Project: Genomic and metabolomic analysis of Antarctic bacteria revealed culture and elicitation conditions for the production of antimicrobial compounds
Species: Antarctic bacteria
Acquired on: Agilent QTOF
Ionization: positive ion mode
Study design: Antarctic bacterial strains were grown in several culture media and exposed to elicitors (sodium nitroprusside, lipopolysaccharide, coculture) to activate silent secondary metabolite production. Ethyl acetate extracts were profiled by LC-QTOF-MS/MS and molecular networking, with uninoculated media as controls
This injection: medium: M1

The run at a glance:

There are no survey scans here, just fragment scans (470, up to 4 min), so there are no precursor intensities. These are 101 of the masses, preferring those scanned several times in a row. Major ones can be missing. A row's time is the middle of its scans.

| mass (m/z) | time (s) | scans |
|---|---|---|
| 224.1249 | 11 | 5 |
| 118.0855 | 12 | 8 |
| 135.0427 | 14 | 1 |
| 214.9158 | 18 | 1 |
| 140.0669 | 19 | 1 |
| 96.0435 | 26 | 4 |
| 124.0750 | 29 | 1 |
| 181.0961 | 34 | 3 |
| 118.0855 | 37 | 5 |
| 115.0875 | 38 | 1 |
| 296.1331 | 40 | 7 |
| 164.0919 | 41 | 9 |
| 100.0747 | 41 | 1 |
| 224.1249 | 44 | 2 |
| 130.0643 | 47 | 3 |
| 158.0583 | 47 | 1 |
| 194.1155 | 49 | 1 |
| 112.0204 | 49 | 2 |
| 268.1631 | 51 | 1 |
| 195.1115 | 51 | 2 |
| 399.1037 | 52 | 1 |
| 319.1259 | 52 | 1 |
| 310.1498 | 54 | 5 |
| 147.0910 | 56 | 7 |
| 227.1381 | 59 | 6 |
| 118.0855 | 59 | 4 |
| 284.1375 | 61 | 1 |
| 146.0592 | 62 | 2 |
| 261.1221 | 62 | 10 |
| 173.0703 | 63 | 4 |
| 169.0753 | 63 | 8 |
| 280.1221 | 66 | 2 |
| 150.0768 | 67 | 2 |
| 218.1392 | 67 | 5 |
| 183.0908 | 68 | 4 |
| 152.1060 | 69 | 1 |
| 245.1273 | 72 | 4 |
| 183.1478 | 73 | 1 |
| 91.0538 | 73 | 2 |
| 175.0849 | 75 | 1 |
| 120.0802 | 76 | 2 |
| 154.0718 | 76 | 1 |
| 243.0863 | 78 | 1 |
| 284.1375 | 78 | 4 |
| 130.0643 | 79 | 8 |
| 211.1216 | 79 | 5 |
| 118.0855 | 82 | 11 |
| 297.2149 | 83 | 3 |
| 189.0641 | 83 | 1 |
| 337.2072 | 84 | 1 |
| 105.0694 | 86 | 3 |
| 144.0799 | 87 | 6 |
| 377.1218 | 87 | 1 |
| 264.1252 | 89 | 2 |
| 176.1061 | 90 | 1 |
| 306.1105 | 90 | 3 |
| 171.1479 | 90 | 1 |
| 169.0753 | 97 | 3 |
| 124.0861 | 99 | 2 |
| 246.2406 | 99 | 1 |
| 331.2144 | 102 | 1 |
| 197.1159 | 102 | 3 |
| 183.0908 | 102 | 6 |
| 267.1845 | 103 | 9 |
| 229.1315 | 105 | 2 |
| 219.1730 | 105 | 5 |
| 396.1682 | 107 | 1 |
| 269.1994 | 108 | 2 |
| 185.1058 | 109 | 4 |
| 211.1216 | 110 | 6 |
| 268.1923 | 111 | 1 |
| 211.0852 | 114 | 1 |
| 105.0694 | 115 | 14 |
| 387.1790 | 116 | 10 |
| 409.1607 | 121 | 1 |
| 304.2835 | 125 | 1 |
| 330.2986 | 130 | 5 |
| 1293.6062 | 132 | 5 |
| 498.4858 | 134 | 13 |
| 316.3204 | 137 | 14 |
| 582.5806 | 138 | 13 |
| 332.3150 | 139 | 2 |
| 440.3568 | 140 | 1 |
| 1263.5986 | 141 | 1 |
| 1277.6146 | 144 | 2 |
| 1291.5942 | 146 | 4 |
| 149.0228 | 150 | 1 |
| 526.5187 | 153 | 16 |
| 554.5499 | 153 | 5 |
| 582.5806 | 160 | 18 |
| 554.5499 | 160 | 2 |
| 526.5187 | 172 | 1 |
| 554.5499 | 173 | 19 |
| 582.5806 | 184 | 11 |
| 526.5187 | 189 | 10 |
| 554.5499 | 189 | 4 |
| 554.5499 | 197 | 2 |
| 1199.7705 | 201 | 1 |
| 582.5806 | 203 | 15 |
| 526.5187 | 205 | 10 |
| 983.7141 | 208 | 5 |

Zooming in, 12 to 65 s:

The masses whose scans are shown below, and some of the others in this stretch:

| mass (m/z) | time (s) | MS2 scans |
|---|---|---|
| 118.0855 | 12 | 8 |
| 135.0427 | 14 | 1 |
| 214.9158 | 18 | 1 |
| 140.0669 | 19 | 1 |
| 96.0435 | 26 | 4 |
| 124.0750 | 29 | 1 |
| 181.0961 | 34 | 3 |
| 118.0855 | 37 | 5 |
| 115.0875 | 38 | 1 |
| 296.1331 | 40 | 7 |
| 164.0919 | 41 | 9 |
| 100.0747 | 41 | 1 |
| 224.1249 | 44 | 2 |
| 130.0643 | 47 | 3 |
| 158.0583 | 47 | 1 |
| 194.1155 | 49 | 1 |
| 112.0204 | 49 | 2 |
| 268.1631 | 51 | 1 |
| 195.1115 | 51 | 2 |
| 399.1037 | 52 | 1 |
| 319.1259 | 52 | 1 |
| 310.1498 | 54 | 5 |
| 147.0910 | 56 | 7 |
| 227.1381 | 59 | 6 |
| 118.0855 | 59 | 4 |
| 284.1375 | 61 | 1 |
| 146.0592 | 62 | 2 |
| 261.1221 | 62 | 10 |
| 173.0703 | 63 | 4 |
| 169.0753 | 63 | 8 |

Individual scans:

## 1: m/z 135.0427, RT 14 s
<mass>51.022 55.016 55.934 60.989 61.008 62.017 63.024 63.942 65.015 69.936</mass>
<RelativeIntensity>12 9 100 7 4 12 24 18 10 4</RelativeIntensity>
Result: Best ion formula, uncertain: C8H7O2+. Some main peaks are unassigned, so the spectrum may be mixed.

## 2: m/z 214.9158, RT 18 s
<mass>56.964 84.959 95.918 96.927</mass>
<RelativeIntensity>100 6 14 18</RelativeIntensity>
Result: Likely inorganic or metal-containing ion. Confidence 0.80.

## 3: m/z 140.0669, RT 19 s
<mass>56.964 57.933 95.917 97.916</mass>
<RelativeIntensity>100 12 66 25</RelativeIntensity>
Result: Best ion formula, uncertain: C5H11NNaO2+. This ion alone may not settle the call. Some main peaks are unassigned, so the spectrum may be mixed.

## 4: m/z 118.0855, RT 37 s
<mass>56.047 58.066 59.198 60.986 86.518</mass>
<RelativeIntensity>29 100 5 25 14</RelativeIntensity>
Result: Composition C5H12NO2+; not identified further. Confidence 0.99.
Peak assignments:
  58.066 C3H8N+ (loss of C2H4O2)

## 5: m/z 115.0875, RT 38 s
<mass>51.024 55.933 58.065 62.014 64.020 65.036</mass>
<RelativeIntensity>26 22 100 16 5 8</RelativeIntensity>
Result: Low-mass fragments fit 58.065 C3H8N+. No confident formula. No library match.

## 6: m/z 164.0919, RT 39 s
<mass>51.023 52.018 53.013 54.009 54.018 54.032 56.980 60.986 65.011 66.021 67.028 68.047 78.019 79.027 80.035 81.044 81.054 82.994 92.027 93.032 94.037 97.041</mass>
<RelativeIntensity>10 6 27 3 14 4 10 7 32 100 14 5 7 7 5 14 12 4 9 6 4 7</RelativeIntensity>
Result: Tentatively 6-dimethylaminopurine, CN(C)c1ncnc2nc[nH]c12 (C7H9N5, [M+H]+). Confidence 0.54.
Ranked candidates for C7H9N5 [M+H]+:
  54% 6-dimethylaminopurine, CN(C)c1ncnc2nc[nH]c12
  46% something else
Peak assignments:
  81.044 C4H5N2+ (loss of C3H5N3)
  67.028 C3H3N2+ (loss of C4H7N3)
  54.032 C3H4N+ (loss of C4H6N4)
  53.013 C2HN2+ (loss of C5H9N3)
  52.018 C3H2N+ (loss of C4H8N4)
  51.023 C4H3+ (loss of C3H7N5)

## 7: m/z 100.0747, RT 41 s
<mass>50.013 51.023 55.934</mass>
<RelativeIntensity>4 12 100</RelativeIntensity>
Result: Composition C5H10NO+; not identified further. This scan alone may not settle the call. Some main peaks are unassigned, so the spectrum may be mixed.

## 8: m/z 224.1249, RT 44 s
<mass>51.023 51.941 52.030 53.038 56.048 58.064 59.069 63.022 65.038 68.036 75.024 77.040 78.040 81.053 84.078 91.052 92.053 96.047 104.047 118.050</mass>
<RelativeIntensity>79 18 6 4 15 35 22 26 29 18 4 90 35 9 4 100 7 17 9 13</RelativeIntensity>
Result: Best ion formula, uncertain: C12H18NO3+. This scan alone may not settle the call. Confidence 0.87.
Peak assignments:
  118.050 C4H8NO3+ (loss of C8H10)
  91.052 C7H7+ (loss of C5H11NO3)
  77.040 C6H5+ (loss of C6H13NO3)
  65.038 C5H5+ (loss of C7H13NO3)
  63.022 C5H3+ (loss of C7H15NO3)
  58.064 C3H8N+ (loss of C9H10O3)
  56.048 C3H6N+ (loss of C9H12O3)
  51.023 C4H3+ (loss of C8H15NO3)

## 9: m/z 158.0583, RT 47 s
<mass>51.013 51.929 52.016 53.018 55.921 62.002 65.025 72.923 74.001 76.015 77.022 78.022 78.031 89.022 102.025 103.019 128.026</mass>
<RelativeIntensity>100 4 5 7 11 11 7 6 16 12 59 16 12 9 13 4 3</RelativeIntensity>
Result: No confident formula. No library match.

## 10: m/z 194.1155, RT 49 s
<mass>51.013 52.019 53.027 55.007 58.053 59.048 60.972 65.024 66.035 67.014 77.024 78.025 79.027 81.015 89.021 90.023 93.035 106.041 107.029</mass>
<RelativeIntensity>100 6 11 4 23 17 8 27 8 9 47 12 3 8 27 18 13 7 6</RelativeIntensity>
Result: Composition C11H16NO2+; not identified further. This scan alone may not settle the call. Some main peaks are unassigned, so the spectrum may be mixed.

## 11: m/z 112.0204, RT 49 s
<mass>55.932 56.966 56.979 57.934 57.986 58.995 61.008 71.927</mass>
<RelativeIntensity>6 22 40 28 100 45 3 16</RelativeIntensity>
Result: Likely inorganic or metal-containing ion. This scan alone may not settle the call. Confidence 0.77.

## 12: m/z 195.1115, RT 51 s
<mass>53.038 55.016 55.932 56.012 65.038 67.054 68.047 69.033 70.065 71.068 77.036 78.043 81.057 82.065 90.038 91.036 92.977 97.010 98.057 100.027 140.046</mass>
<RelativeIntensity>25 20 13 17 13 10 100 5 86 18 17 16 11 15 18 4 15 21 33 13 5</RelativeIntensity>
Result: Composition C10H15N2O2+; not identified further. This scan alone may not settle the call. Some main peaks are unassigned, so the spectrum may be mixed.

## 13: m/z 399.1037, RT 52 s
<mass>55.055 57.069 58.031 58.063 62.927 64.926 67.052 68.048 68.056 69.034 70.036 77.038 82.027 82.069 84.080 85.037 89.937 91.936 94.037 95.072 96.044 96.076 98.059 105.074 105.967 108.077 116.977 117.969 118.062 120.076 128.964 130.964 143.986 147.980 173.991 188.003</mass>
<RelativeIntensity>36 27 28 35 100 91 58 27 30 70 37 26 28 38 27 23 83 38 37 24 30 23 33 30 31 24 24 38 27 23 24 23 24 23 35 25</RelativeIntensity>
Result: Low-mass fragments fit 84.080 C5H10N+, 69.034 C4H5O+, 57.069 C4H9+, 55.055 C4H7+. Often a marker: 84.080 (lysine or pipecolate immonium); isomers are possible. No confident formula. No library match.

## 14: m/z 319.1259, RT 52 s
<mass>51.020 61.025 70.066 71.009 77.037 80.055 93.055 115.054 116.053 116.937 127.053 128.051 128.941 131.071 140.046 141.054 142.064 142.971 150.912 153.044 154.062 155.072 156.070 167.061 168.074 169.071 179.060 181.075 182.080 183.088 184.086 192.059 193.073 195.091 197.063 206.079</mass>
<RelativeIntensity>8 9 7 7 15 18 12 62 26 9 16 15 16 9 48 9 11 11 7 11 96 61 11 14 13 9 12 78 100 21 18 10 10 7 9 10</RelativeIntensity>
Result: Best ion formula, uncertain: C16H19N2O5+. This ion alone may not settle the call. Confidence 0.65.
Peak assignments:
  206.079 C11H12NO3+ (loss of C5H7NO2)
  195.091 C13H11N2+ (loss of C3H8O5)
  182.080 C9H12NO3+ (loss of C7H7NO2)
  181.075 C12H9N2+ (loss of C4H10O5)
  167.061 C11H7N2+ (loss of C5H12O5)
  142.064 C10H8N+ (loss of C6H11NO5)
  141.054 C7H9O3+ (loss of C9H10N2O2)
  131.071 C6H11O3+ (loss of C10H8N2O2)
  127.053 C10H7+ (loss of C6H12N2O5)
  115.054 C9H7+
  93.055 C3H9O3+
  77.037 C6H5+
  70.066 C4H8N+

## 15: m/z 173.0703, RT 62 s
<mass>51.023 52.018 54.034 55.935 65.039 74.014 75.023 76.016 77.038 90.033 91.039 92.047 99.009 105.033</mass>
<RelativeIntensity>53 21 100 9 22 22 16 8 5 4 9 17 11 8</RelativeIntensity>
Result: C10H9N2O+; most likely C10H8N2O as [M+H]+. No structure assigned. Confidence 0.83.
Peak assignments:
  105.033 C7H5O+ (loss of C3H4N2)
  90.033 C6H4N+ (loss of C4H5NO)
  77.038 C6H5+ (loss of C4H4N2O)
  65.039 C5H5+ (loss of C5H4N2O)
  54.034 C3H4N+ (loss of C7H5NO)
  52.018 C3H2N+ (loss of C7H7NO)
  51.023 C4H3+ (loss of C6H6N2O)

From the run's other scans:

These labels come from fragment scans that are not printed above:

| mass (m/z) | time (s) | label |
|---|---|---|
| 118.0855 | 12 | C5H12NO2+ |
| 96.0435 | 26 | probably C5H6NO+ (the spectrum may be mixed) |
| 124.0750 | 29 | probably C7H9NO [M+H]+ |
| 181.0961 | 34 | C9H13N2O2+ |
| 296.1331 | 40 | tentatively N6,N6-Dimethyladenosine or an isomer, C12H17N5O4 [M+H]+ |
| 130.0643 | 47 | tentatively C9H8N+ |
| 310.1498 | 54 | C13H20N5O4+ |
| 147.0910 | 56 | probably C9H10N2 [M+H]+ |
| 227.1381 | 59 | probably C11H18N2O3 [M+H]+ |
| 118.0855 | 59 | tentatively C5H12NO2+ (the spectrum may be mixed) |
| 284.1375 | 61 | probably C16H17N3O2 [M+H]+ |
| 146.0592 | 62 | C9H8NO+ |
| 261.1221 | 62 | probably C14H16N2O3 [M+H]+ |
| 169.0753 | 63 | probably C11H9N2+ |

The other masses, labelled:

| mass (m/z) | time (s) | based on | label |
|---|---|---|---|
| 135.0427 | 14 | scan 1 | tentatively C8H7O2+ (the spectrum may be mixed) |
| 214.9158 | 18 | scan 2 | probably an inorganic or metal-containing ion |
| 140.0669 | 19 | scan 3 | tentatively C5H11NNaO2+ (the spectrum may be mixed) |
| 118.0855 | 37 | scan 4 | C5H12NO2+ |
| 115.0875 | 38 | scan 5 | unlabelled |
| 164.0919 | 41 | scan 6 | tentatively 6-dimethylaminopurine, C7H9N5 [M+H]+ |
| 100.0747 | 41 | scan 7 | probably C5H10NO+ (the spectrum may be mixed) |
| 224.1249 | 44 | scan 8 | tentatively C12H18NO3+ |
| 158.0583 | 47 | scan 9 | unlabelled |
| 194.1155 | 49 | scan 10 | probably C11H16NO2+ (the spectrum may be mixed) |
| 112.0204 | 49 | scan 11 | probably an inorganic or metal-containing ion |
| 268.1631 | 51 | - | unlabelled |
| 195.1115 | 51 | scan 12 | probably C10H15N2O2+ (the spectrum may be mixed) |
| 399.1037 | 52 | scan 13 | unlabelled |
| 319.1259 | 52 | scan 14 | tentatively C16H19N2O5+ |
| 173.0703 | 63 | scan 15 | probably C10H8N2O [M+H]+ |